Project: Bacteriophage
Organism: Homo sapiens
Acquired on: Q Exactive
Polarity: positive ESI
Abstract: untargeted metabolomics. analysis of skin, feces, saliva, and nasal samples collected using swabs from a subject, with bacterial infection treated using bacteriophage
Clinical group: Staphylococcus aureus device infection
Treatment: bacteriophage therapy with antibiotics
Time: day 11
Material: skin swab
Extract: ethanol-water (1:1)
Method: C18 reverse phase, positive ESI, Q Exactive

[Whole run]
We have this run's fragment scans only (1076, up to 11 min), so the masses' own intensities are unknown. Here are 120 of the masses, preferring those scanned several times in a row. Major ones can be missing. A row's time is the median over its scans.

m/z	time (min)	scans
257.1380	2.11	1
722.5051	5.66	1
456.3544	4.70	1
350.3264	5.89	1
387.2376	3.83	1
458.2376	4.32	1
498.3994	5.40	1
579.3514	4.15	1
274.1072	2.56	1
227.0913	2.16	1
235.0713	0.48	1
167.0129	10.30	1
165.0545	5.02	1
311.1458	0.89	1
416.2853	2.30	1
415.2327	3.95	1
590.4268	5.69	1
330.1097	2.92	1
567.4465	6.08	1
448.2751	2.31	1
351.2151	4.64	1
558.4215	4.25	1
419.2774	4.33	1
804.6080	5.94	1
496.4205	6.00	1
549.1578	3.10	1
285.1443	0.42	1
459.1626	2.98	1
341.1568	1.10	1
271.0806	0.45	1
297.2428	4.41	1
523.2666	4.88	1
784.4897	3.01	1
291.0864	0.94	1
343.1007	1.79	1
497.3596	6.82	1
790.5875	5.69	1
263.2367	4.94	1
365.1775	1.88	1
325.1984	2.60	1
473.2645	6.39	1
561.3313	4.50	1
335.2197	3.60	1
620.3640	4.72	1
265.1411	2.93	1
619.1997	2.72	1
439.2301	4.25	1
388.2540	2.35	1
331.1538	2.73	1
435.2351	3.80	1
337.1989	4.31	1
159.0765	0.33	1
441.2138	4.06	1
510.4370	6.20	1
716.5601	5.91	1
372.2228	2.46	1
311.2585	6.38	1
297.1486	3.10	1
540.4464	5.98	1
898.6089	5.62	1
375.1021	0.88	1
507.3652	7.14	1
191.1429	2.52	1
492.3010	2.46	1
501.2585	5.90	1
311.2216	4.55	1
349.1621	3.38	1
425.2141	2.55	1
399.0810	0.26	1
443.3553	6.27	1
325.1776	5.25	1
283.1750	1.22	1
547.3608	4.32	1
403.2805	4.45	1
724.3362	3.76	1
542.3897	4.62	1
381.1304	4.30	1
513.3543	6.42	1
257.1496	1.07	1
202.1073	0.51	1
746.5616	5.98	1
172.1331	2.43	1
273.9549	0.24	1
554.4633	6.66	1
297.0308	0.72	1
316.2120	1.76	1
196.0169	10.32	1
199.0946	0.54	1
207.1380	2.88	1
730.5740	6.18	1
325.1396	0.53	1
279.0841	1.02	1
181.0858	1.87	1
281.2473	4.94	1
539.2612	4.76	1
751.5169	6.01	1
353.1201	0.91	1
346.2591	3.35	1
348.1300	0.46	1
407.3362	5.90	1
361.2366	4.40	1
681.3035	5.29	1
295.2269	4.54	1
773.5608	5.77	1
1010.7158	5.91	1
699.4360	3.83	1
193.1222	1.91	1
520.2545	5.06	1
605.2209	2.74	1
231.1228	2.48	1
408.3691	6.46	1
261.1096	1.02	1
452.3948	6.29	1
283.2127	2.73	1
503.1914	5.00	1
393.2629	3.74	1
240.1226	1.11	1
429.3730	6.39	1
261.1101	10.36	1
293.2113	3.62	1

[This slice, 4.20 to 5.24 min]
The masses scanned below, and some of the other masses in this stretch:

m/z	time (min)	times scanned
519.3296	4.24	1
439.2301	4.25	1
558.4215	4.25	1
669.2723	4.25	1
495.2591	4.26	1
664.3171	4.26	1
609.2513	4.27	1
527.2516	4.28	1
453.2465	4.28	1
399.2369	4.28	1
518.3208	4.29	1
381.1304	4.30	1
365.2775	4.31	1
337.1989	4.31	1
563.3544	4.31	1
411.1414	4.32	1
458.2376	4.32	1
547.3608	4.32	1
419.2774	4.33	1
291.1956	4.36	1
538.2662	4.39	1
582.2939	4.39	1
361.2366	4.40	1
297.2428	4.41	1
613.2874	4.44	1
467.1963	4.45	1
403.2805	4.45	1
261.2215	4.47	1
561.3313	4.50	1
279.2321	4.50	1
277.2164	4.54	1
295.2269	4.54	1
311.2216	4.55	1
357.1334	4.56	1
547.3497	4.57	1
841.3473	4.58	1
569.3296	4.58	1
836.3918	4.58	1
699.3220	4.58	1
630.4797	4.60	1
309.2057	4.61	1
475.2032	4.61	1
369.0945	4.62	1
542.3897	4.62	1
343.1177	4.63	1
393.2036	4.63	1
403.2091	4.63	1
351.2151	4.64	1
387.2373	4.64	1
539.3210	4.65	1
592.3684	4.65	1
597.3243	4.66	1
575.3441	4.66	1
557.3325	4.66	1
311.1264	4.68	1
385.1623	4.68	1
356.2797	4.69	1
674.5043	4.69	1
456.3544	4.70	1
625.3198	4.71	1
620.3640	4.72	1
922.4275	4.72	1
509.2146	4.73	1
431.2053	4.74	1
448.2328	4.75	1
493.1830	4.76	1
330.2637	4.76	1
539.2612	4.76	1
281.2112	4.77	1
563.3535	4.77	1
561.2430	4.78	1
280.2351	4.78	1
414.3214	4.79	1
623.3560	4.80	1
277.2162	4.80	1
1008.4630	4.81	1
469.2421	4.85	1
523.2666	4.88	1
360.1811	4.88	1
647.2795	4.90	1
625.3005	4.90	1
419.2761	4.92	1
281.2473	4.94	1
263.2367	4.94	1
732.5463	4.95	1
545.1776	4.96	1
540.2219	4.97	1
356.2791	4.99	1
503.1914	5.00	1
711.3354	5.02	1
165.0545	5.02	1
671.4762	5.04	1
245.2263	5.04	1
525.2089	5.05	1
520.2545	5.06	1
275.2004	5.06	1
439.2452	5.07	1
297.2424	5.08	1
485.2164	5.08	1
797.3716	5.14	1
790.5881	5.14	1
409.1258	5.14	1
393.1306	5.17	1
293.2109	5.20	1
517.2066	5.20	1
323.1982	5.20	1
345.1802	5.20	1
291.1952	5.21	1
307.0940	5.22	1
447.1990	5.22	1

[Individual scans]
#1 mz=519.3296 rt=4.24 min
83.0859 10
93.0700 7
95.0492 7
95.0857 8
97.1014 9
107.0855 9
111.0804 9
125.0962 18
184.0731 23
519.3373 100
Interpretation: Fragments with one fitting formula: 125.0962 C8H13O+, 111.0804 C7H11O+, 107.0855 C8H11+, 97.1014 C7H13+, 95.0857 C7H11+, 95.0492 C6H7O+, 93.0700 C7H9+, 83.0859 C6H11+. Candidate ion formulas, none certain: C28H48NaO7+, score 0.28; C30H47O7+, score 0.10.

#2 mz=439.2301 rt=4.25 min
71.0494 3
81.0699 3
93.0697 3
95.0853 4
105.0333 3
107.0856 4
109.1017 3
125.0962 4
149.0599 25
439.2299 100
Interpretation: Best ion formula, uncertain: C21H36NaO8+. Estimated probability 0.59.
Peaks: 439.2299 = C21H36NaO8+ (precursor); 149.0599 = C9H9O2+; 125.0962 = C8H13O+; 109.1017 = C8H13+; 107.0856 = C8H11+; 105.0333 = C7H5O+; 95.0853 = C7H11+; 93.0697 = C7H9+; 81.0699 = C6H9+; 71.0494 = C4H7O+

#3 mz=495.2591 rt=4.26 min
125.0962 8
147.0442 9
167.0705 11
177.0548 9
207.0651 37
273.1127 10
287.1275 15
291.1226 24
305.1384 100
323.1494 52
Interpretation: Composition C26H39O9+; not identified further. Estimated probability 0.92.
Peaks: 323.1494 = C17H23O6+ (C9H16O3 lost); 305.1384 = C17H21O5+ (C9H18O4 lost); 291.1226 = C16H19O5+; 287.1275 = C17H19O4+; 273.1127 = C16H17O4+; 207.0651 = C11H11O4+; 177.0548 = C10H9O3+; 167.0705 = C9H11O3+; 147.0442 = C9H7O2+; 125.0962 = C8H13O+

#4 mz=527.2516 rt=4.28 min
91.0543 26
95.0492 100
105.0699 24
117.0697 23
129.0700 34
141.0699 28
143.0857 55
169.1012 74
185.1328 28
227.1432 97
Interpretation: Composition C26H39O11+; not identified further. Estimated probability 0.98.
Peaks: 227.1432 = C16H19O+; 185.1328 = C14H17+; 169.1012 = C13H13+; 143.0857 = C11H11+; 141.0699 = C11H9+; 129.0700 = C10H9+; 117.0697 = C9H9+; 105.0699 = C8H9+; 95.0492 = C6H7O+; 91.0543 = C7H7+

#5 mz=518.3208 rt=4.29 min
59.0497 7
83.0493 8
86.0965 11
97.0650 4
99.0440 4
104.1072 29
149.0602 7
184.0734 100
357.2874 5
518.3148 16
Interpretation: Fragments with one fitting formula: 104.1072 C5H14NO+, 86.0965 C5H12N+, 83.0493 C5H7O+, 59.0497 C3H7O+. Possible markers: 104.1072 (choline).

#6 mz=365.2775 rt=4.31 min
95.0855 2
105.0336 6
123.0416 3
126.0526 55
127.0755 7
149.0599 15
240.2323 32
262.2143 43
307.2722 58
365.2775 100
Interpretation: Lauramidopropyl betaine, CCCCCCCCCCCC(=O)NCCC[N+](C)(C)CC(=O)[O-] or a close isomer (C19H38N2O3, [M+Na]+). Estimated probability 0.91. Class: Carboxylic acids and derivatives.
Peaks: 365.2775 = C19H38N2NaO3+ (precursor); 307.2722 = C17H36N2NaO+ (C2H2O2 lost); 262.2143 = C15H29NNaO+ (C4H9NO2 lost); 240.2323 = C15H30NO+ (C4H8NNaO2 lost); 149.0599 = C9H9O2+; 127.0755 = C7H11O2+; 126.0526 = C4H9NNaO2+; 123.0416 = C5H8NaO2+; 105.0336 = C7H5O+

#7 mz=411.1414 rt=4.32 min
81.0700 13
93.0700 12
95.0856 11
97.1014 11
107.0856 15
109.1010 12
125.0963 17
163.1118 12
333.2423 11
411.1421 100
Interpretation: Best ion formula, uncertain: C21H24NaO7+. A better scan would help confirm this. Estimated probability 0.81.
Peaks: 411.1421 = C21H24NaO7+ (precursor); 163.1118 = C11H15O+; 125.0963 = C8H13O+; 109.1010 = C8H13+; 107.0856 = C8H11+; 97.1014 = C7H13+; 95.0856 = C7H11+; 93.0700 = C7H9+; 81.0700 = C6H9+

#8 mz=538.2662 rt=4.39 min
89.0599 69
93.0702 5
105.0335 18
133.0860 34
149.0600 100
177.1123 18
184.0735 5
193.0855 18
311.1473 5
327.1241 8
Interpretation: C27H40NO10+; most likely C27H36O10 as [M+NH4]+. No structure assigned. Estimated probability 0.75.
Peaks: 193.0855 = C11H13O3+; 177.1123 = C8H17O4+; 149.0600 = C9H9O2+; 133.0860 = C6H13O3+; 105.0335 = C7H5O+; 93.0702 = C7H9+; 89.0599 = C4H9O2+

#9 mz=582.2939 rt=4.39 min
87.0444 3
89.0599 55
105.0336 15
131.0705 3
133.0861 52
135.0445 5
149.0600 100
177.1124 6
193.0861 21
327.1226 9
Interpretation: Best ion formula, uncertain: C29H44NO11+. Estimated probability 0.57.
Peaks: 193.0861 = C11H13O3+; 177.1124 = C8H17O4+; 149.0600 = C9H9O2+; 135.0445 = C8H7O2+; 133.0861 = C6H13O3+; 105.0336 = C7H5O+; 89.0599 = C4H9O2+

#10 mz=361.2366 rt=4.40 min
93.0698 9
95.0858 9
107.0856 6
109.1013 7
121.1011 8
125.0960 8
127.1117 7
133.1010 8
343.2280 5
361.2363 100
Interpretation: Composition C22H33O4+; not identified further. Estimated probability 0.97.
Peaks: 361.2363 = C22H33O4+ (precursor); 343.2280 = C22H31O3+ (H2O lost); 133.1010 = C10H13+; 127.1117 = C8H15O+; 125.0960 = C8H13O+; 121.1011 = C9H13+; 109.1013 = C8H13+; 107.0856 = C8H11+; 95.0858 = C7H11+; 93.0698 = C7H9+

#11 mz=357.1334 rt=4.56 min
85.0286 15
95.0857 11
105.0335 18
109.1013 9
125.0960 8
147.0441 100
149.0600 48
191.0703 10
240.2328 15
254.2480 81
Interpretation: C20H21O6+; most likely C20H20O6 as [M+H]+. No structure assigned. Estimated probability 0.81.
Peaks: 191.0703 = C11H11O3+ (C9H10O3 lost); 149.0600 = C9H9O2+; 147.0441 = C9H7O2+; 125.0960 = C8H13O+; 109.1013 = C8H13+; 105.0335 = C7H5O+; 95.0857 = C7H11+; 85.0286 = C4H5O2+

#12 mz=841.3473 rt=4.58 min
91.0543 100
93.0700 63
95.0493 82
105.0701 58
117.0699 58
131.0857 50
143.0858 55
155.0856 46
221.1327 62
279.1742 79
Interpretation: Fragments with one fitting formula: 155.0856 C12H11+, 143.0858 C11H11+, 131.0857 C10H11+, 117.0699 C9H9+, 105.0701 C8H9+, 95.0493 C6H7O+, 93.0700 C7H9+, 91.0543 C7H7+. Possible markers: 91.0543 (benzyl or tropylium).

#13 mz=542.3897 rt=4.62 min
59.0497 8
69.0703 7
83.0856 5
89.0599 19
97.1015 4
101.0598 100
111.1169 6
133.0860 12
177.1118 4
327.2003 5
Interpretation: Best ion formula, uncertain: C26H56NO10+. Estimated probability 0.64.
Peaks: 327.2003 = C14H31O8+; 177.1118 = C8H17O4+; 133.0860 = C6H13O3+; 111.1169 = C8H15+; 101.0598 = C5H9O2+; 97.1015 = C7H13+; 89.0599 = C4H9O2+; 83.0856 = C6H11+; 69.0703 = C5H9+; 59.0497 = C3H7O+

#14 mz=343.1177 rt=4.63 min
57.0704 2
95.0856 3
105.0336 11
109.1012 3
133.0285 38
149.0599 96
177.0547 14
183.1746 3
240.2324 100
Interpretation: Best ion formula, uncertain: C19H19O6+. Estimated probability 0.51.
Peaks: 177.0547 = C10H9O3+ (C9H10O3 lost); 149.0599 = C9H9O2+ (C10H10O4 lost); 133.0285 = C8H5O2+; 105.0336 = C7H5O+

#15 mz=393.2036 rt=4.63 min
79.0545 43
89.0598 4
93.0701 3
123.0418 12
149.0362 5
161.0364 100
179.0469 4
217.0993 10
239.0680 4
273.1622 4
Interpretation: Candidate ion formulas, none certain: C18H34O7P+, score 0.56; C23H30NaO4+, score 0.12. Top candidate: [M+H]+ of C18H33O7P. Assuming C18H34O7P+: peaks explained: 239.0680 C8H16O6P+, 217.0993 C10H18O3P+, 179.0469 C6H12O4P+, 161.0364 C6H10O3P+, 149.0362 C5H10O3P+, 79.0545 C6H7+.

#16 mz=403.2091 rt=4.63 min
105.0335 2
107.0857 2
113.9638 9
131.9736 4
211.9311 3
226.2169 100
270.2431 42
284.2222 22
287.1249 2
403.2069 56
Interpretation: Best ion formula, uncertain: C21H32NaO6+. A better scan would help confirm this. Some main peaks are unassigned, so the spectrum may be mixed.

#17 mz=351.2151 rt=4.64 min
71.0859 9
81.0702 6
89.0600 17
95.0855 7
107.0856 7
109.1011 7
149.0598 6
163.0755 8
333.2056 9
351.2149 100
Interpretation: Best ion formula, uncertain: C18H32NaO5+. A better scan would help confirm this. Estimated probability 0.58.
Peaks: 351.2149 = C18H32NaO5+ (precursor); 163.0755 = C10H11O2+; 149.0598 = C9H9O2+; 109.1011 = C8H13+; 107.0856 = C8H11+; 95.0855 = C7H11+; 81.0702 = C6H9+; 71.0859 = C5H11+

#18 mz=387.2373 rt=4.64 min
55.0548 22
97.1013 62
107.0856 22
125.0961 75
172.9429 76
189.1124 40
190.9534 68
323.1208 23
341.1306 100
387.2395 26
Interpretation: Composition C20H35O7+; not identified further. A better scan would help confirm this. Some main peaks are unassigned, so the spectrum may be mixed.

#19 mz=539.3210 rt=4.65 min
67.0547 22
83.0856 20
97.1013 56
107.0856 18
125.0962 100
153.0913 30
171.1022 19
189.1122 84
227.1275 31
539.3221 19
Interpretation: Best ion formula, uncertain: C29H47O9+. This ion alone may not settle the call. Estimated probability 0.87.
Peaks: 539.3221 = C29H47O9+ (precursor); 227.1275 = C12H19O4+; 189.1122 = C9H17O4+; 171.1022 = C9H15O3+; 153.0913 = C9H13O2+; 125.0962 = C8H13O+; 107.0856 = C8H11+; 97.1013 = C7H13+; 83.0856 = C6H11+; 67.0547 = C5H7+

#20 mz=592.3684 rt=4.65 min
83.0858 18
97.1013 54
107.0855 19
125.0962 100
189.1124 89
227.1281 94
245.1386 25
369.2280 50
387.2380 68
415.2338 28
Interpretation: C29H54NO11+; most likely C29H50O11 as [M+NH4]+. No structure assigned. Estimated probability 0.99.
Peaks: 415.2338 = C21H35O8+ (C8H19NO3 lost); 387.2380 = C20H35O7+; 369.2280 = C20H33O6+; 245.1386 = C12H21O5+; 227.1281 = C12H19O4+; 189.1124 = C9H17O4+; 125.0962 = C8H13O+; 107.0855 = C8H11+; 97.1013 = C7H13+; 83.0858 = C6H11+

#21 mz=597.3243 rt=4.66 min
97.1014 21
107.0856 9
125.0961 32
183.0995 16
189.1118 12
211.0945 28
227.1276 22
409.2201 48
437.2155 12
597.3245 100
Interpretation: Appears at about the same time as scan 20, and together they fit one molecule, C29H50O11, as [M+NH4]+ there and [M+Na]+ here. That would make the ion C29H50NaO11+.
Peaks: 597.3245 = C29H50NaO11+ (precursor); 437.2155 = C21H34NaO8+ (C8H16O3 lost); 409.2201 = C20H34NaO7+ (C9H16O4 lost); 227.1276 = C12H19O4+; 211.0945 = C9H16NaO4+; 189.1118 = C9H17O4+; 183.0995 = C8H16NaO3+; 125.0961 = C8H13O+; 107.0856 = C8H11+; 97.1014 = C7H13+

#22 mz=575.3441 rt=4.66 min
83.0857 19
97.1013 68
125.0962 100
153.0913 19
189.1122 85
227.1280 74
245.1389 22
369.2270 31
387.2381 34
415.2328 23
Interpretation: Elutes with scan 20, and together they fit one molecule, C29H50O11, as [M+NH4]+ there and [M+H]+ here. The ion is then C29H51O11+.
Peaks: 415.2328 = C21H35O8+ (C8H16O3 lost); 387.2381 = C20H35O7+ (C9H16O4 lost); 369.2270 = C20H33O6+; 245.1389 = C12H21O5+; 227.1280 = C12H19O4+; 189.1122 = C9H17O4+; 153.0913 = C9H13O2+; 125.0962 = C8H13O+; 97.1013 = C7H13+; 83.0857 = C6H11+

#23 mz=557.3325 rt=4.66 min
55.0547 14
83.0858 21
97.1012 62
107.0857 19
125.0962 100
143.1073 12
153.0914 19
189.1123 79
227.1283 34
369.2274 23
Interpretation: Elutes with scan 20, and the two masses fit one molecule, C29H50O11, as [M+NH4]+ there and [M+H-H2O]+ here. So this ion is probably C29H49O10+.
Peaks: 369.2274 = C20H33O6+ (C9H16O4 lost); 227.1283 = C12H19O4+; 189.1123 = C9H17O4+; 153.0914 = C9H13O2+; 143.1073 = C8H15O2+; 125.0962 = C8H13O+; 107.0857 = C8H11+; 97.1012 = C7H13+; 83.0858 = C6H11+; 55.0547 = C4H7+

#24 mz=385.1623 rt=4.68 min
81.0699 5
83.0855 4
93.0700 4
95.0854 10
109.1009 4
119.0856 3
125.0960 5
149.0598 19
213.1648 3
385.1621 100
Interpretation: Best ion formula, uncertain: C20H26NaO6+. A better scan would help confirm this. Estimated probability 0.78.
Peaks: 385.1621 = C20H26NaO6+ (precursor); 213.1648 = C16H21+ (C4H5NaO6 lost); 149.0598 = C9H9O2+; 125.0960 = C8H13O+; 119.0856 = C9H11+; 109.1009 = C8H13+; 95.0854 = C7H11+; 93.0700 = C7H9+; 83.0855 = C6H11+; 81.0699 = C6H9+

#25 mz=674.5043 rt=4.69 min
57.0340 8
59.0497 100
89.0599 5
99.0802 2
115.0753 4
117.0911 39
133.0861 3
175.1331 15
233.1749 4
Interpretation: [M+NH4]+ of C33H68O12: PPG (11), CC(O)COC(C)COC(C)COC(C)COC(C)COC(C)COC(C)COC(C)COC(C)COC(C)COC(C)CO. Estimated probability 0.94.
Candidates for C33H68O12 [M+NH4]+, with the chance of each: 94% PPG (11), CC(O)COC(C)COC(C)COC(C)COC(C)COC(C)COC(C)COC(C)COC(C)COC(C)COC(C)CO; 6% none of these
Peaks: 233.1749 = C12H25O4+; 175.1331 = C9H19O3+; 117.0911 = C6H13O2+; 89.0599 = C4H9O2+; 59.0497 = C3H7O+; 57.0340 = C3H5O+

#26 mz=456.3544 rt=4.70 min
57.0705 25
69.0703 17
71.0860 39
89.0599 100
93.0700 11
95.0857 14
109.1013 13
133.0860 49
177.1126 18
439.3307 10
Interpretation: C22H50NO8+; most likely C22H46O8 as [M+NH4]+. No structure assigned. Estimated probability 0.95. Class: Organooxygen compounds.
Candidates for C22H46O8 [M+NH4]+, with the chance of each: 37% CCCCCCCCOCCOCCOCCOCCOCCOCCOCCO; 6% CCCCC(CC)COCCOCCOCCOCCOCCOCCOCCO; 57% none of these
Peaks: 177.1126 = C8H17O4+; 133.0860 = C6H13O3+; 109.1013 = C8H13+; 95.0857 = C7H11+; 93.0700 = C7H9+; 89.0599 = C4H9O2+; 71.0860 = C5H11+; 69.0703 = C5H9+; 57.0705 = C4H9+

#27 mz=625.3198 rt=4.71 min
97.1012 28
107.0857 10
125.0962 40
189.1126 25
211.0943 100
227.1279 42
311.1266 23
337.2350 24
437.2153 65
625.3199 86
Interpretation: Best ion formula, uncertain: C30H50NaO12+.
Peaks: 625.3199 = C30H50NaO12+ (precursor); 437.2153 = C21H34NaO8+ (C9H16O4 lost); 337.2350 = C18H34NaO4+; 227.1279 = C12H19O4+; 211.0943 = C9H16NaO4+; 189.1126 = C9H17O4+; 125.0962 = C8H13O+; 107.0857 = C8H11+; 97.1012 = C7H13+

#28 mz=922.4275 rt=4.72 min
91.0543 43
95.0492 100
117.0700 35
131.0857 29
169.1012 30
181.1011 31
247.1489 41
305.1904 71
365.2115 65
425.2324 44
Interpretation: Fragments with one fitting formula: 169.1012 C13H13+, 131.0857 C10H11+, 117.0700 C9H9+, 95.0492 C6H7O+, 91.0543 C7H7+. Possible markers: 91.0543 (benzyl or tropylium).

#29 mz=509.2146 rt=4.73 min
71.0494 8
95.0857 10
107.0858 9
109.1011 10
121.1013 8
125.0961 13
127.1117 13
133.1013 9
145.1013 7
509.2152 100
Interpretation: Best ion formula, uncertain: C27H34NaO8+. A better scan would help confirm this. Estimated probability 0.73.
Peaks: 509.2152 = C27H34NaO8+ (precursor); 145.1013 = C11H13+; 133.1013 = C10H13+; 127.1117 = C8H15O+; 125.0961 = C8H13O+; 121.1013 = C9H13+; 109.1011 = C8H13+; 107.0858 = C8H11+; 95.0857 = C7H11+; 71.0494 = C4H7O+

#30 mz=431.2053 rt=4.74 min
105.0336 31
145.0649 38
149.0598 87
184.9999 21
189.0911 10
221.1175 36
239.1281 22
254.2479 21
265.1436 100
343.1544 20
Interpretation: Candidate ion formulas, none certain: C24H31O7+, score 0.13.

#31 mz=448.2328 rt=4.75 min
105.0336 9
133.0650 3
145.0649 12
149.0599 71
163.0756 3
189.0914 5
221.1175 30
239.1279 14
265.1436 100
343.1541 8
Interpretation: C24H34NO7+; most likely C24H30O7 as [M+NH4]+. No structure assigned. Estimated probability 0.97.
Peaks: 343.1541 = C20H23O5+ (C4H11NO2 lost); 265.1436 = C15H21O4+ (C9H13NO3 lost); 239.1279 = C13H19O4+; 221.1175 = C13H17O3+; 189.0914 = C12H13O2+; 149.0599 = C9H9O2+; 145.0649 = C10H9O+; 105.0336 = C7H5O+

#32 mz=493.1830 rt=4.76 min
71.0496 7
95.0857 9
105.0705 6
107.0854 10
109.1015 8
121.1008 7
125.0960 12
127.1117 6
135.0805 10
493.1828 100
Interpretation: Best ion formula, uncertain: C26H30NaO8+. A better scan would help confirm this. Estimated probability 0.76.
Peaks: 493.1828 = C26H30NaO8+ (precursor); 135.0805 = C9H11O+; 127.1117 = C8H15O+; 125.0960 = C8H13O+; 121.1008 = C9H13+; 109.1015 = C8H13+; 107.0854 = C8H11+; 105.0705 = C8H9+; 95.0857 = C7H11+; 71.0496 = C4H7O+

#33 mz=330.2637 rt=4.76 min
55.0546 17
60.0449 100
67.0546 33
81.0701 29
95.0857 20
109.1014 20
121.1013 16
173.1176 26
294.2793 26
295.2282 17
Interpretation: Composition C18H36NO4+; not identified further. Estimated probability 1.00.
Peaks: 173.1176 = C9H17O3+ (C9H19NO lost); 121.1013 = C9H13+; 109.1014 = C8H13+; 95.0857 = C7H11+; 81.0701 = C6H9+; 67.0546 = C5H7+; 55.0546 = C4H7+

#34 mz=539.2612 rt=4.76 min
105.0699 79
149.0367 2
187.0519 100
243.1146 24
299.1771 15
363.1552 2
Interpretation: Fragments with one fitting formula: 105.0699 C8H9+. Candidate ion formulas, none certain: C29H40NaO8+, score 0.67. Top candidate: [M+Na]+ of C29H40O8.

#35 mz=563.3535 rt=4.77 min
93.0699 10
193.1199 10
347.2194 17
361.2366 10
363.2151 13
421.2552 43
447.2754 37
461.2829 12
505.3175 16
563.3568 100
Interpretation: Best ion formula, uncertain: C30H52NaO8+. A better scan would help confirm this. Estimated probability 0.72.
Peaks: 563.3568 = C30H52NaO8+ (precursor); 421.2552 = C22H38NaO6+ (C8H14O2 lost); 363.2151 = C19H32NaO5+; 347.2194 = C19H32NaO4+; 193.1199 = C10H18NaO2+; 93.0699 = C7H9+

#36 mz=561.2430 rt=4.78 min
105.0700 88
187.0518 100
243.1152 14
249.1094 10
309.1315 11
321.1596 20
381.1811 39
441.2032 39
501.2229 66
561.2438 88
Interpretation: Neutral losses: C2H4O2 to 501.2229, C6H12O6 to 381.1811. Fragments with one fitting formula: 105.0700 C8H9+.

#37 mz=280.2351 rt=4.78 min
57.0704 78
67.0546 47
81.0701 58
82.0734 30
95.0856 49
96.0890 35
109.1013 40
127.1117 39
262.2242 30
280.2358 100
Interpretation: Composition C18H31O2+; not identified further. Estimated probability 0.98. Class: Fatty Acyls. The selected precursor is its M+1 isotope peak.

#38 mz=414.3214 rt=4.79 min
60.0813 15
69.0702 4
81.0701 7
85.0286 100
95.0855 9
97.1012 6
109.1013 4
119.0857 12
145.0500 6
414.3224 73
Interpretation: Lipid: CAR 16:1;O (C23H43NO5, [M+H]+).
Peaks: 414.3224 = C23H44NO5+ (precursor); 145.0500 = C6H9O4+; 119.0857 = C9H11+; 109.1013 = C8H13+; 97.1012 = C7H13+; 95.0855 = C7H11+; 85.0286 = C4H5O2+; 81.0701 = C6H9+; 69.0702 = C5H9+; 60.0813 = C3H10N+

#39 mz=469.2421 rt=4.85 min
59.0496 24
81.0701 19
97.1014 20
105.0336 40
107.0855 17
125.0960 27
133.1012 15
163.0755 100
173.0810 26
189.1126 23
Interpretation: Best ion formula, uncertain: C24H37O9+. This ion alone may not settle the call. Estimated probability 0.72.
Peaks: 189.1126 = C9H17O4+; 173.0810 = C8H13O4+; 163.0755 = C10H11O2+; 133.1012 = C10H13+; 125.0960 = C8H13O+; 107.0855 = C8H11+; 105.0336 = C7H5O+; 97.1014 = C7H13+; 81.0701 = C6H9+; 59.0496 = C3H7O+

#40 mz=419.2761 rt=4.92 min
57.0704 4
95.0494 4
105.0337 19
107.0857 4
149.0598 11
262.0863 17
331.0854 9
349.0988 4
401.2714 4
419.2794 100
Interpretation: Best ion formula, uncertain: C23H40NaO5+. This ion alone may not settle the call. Estimated probability 0.61.
Peaks: 419.2794 = C23H40NaO5+ (precursor); 149.0598 = C9H9O2+; 107.0857 = C8H11+; 105.0337 = C7H5O+; 95.0494 = C6H7O+; 57.0704 = C4H9+

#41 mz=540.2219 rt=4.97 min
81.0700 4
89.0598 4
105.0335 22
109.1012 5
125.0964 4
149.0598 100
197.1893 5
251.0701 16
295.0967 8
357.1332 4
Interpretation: Candidate ion formulas, none certain: C29H34NO9+, score 0.44.

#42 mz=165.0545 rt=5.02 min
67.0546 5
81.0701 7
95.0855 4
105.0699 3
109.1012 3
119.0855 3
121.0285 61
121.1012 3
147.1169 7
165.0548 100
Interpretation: Composition C9H9O3+; not identified further. Estimated probability 0.97.
Peaks: 165.0548 = C9H9O3+ (precursor); 121.0285 = C7H5O2+ (C2H4O lost); 81.0701 = C6H9+ (C3O3 lost); 67.0546 = C5H7+ (C4H2O3 lost)

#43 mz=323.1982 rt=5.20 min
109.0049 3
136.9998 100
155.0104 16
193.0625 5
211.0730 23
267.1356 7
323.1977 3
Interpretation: Likely butyl 3-dibutoxyphosphorylpropanoate, CCCCOC(=O)CCP(=O)(OCCCC)OCCCC (C15H31O5P, [M+H]+). Estimated probability 0.73.
Candidates for C15H31O5P [M+H]+, with the chance of each: 73% butyl 3-dibutoxyphosphorylpropanoate, CCCCOC(=O)CCP(=O)(OCCCC)OCCCC; 27% none of these
Peaks: 323.1977 = C15H32O5P+ (precursor); 267.1356 = C11H24O5P+ (C4H8 lost); 211.0730 = C7H16O5P+ (C8H16 lost); 193.0625 = C7H14O4P+ (C8H18O lost); 155.0104 = C3H8O5P+ (C12H24 lost); 136.9998 = C3H6O4P+ (C12H26O lost)

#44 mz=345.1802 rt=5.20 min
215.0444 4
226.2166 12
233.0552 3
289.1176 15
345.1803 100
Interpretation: Comes out with scan 43, and together they fit one molecule, C15H31O5P, as [M+H]+ there and [M+Na]+ here. [M+Na]+ of C15H31O5P; best candidate, uncertain: butyl 3-dibutoxyphosphorylpropanoate, CCCCOC(=O)CCP(=O)(OCCCC)OCCCC. Estimated probability 0.68. Class: Organic phosphonic acids and derivatives. This ion alone may not settle the call.
Peaks: 345.1803 = C15H31NaO5P+ (precursor); 289.1176 = C11H23NaO5P+ (C4H8 lost); 233.0552 = C7H15NaO5P+ (C8H16 lost); 215.0444 = C7H13NaO4P+ (C8H18O lost)

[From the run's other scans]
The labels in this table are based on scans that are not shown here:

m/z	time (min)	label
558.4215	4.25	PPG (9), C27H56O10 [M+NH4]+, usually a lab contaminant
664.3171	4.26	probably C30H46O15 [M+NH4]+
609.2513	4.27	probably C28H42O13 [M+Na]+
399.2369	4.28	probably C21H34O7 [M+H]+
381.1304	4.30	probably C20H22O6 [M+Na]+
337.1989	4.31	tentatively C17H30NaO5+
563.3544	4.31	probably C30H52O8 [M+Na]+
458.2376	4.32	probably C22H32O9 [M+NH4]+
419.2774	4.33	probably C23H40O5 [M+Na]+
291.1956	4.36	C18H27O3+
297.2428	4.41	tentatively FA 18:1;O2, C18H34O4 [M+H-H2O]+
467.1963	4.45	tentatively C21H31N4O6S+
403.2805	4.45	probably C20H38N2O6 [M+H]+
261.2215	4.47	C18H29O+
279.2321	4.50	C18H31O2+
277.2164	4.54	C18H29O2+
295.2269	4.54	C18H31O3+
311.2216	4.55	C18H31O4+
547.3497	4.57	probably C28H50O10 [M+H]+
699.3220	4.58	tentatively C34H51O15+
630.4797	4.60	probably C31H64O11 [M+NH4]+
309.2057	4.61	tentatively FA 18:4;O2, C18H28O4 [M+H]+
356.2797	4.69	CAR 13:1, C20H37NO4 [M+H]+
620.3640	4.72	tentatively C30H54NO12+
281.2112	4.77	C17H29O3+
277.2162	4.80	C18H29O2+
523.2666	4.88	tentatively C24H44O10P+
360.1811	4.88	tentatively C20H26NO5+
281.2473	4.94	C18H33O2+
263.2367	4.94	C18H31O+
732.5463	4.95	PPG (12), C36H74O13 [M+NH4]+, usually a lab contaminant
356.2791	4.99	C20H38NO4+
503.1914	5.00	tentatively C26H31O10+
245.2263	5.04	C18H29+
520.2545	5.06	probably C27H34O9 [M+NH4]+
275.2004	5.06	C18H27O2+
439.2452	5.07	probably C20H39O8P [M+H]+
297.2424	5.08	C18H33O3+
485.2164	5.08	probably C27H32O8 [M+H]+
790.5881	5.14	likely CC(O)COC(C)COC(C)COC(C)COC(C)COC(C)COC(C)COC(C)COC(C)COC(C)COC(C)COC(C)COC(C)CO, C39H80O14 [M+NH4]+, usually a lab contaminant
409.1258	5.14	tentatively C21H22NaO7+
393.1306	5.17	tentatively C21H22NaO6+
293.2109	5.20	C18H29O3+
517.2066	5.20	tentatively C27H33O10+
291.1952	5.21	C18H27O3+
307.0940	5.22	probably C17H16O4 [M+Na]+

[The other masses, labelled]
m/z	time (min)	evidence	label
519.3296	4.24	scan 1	unlabelled
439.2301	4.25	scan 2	tentatively C21H36NaO8+
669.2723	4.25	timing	probably [M+Na]+ of the molecule that gives 664.3171 (C30H46O15)
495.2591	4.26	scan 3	C26H39O9+
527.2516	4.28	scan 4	C26H39O11+
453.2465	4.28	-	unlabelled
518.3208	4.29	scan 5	unlabelled
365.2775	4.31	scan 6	Lauramidopropyl betaine or an isomer, C19H38N2O3 [M+Na]+, usually a lab contaminant
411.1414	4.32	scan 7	tentatively C21H24NaO7+
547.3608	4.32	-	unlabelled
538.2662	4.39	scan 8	probably C27H36O10 [M+NH4]+
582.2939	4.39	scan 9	tentatively C29H44NO11+
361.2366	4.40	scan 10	C22H33O4+
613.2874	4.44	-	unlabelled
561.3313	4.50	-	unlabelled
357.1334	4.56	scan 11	probably C20H20O6 [M+H]+
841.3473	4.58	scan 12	unlabelled
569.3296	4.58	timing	probably [M+Na]+ of the molecule that gives 547.3497 (C28H50O10)
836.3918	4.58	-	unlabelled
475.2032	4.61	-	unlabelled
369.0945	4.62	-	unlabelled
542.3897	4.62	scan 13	tentatively C26H56NO10+
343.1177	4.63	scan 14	tentatively C19H19O6+
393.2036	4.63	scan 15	unlabelled
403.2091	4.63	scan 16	tentatively C21H32NaO6+ (the spectrum may be mixed)
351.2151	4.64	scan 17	tentatively C18H32NaO5+
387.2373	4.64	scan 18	probably C20H35O7+ (the spectrum may be mixed)
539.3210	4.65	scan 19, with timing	probably [M+H-2H2O]+ of the molecule that gives 592.3684 (C29H50O11)
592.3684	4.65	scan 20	probably C29H50O11 [M+NH4]+
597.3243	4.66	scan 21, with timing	probably [M+Na]+ of the molecule that gives 592.3684 (C29H50O11)
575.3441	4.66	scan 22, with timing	probably [M+H]+ of the molecule that gives 592.3684 (C29H50O11)
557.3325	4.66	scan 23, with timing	probably [M+H-H2O]+ of the molecule that gives 592.3684 (C29H50O11)
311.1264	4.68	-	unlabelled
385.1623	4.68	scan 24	tentatively C20H26NaO6+
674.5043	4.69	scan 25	PPG (11), C33H68O12 [M+NH4]+, usually a lab contaminant
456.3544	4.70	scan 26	probably C22H46O8 [M+NH4]+
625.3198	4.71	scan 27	tentatively C30H50NaO12+
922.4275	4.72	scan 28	unlabelled
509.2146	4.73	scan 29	tentatively C27H34NaO8+
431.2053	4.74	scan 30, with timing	probably [M+H]+ of the molecule that gives 448.2328 (C24H30O7)
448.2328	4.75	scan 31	probably C24H30O7 [M+NH4]+
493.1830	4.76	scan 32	tentatively C26H30NaO8+
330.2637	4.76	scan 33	C18H36NO4+
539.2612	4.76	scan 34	unlabelled
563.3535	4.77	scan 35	tentatively C30H52NaO8+
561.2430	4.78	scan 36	unlabelled
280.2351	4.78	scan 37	perhaps an isotope peak of C18H31O2+
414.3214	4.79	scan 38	CAR 16:1;O, C23H43NO5 [M+H]+
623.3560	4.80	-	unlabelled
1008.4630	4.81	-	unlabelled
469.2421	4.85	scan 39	tentatively C24H37O9+
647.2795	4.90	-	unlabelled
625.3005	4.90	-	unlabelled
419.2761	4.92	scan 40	tentatively C23H40NaO5+
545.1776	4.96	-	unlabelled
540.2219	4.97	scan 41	unlabelled
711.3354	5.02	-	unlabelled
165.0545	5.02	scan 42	C9H9O3+
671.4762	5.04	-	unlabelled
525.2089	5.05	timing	probably [M+Na]+ of the molecule that gives 520.2545 (C27H34O9)
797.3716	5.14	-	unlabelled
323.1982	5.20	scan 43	likely butyl 3-dibutoxyphosphorylpropanoate, C15H31O5P [M+H]+, usually a lab contaminant
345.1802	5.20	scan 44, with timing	probably [M+Na]+ of the molecule that gives 323.1982 (likely butyl 3-dibutoxyphosphorylpropanoate), usually a lab contaminant
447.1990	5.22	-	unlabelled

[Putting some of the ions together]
- At 4.26 min, 2 masses probably come from one molecule, C30H46O15: 664.3171 [M+NH4]+ and 669.2723 [M+Na]+.
- At 4.57 min, 2 masses probably come from one molecule, C28H50O10: 547.3497 [M+H]+ and 569.3296 [M+Na]+.
- At 4.65 min, 5 masses probably come from one molecule, C29H50O11: 592.3684 [M+NH4]+, 575.3441 [M+H]+, 597.3243 [M+Na]+, 557.3325 [M+H-H2O]+ and 539.3210 [M+H-2H2O]+.
- At 4.75 min, 2 masses probably come from one molecule, C24H30O7: 448.2328 [M+NH4]+ and 431.2053 [M+H]+.
- At 5.06 min, 2 masses probably come from one molecule, C27H34O9: 520.2545 [M+NH4]+ and 525.2089 [M+Na]+.
- At 5.20 min, 2 masses probably come from one molecule, likely butyl 3-dibutoxyphosphorylpropanoate (C15H31O5P), usually a lab contaminant: 323.1982 [M+H]+ and 345.1802 [M+Na]+.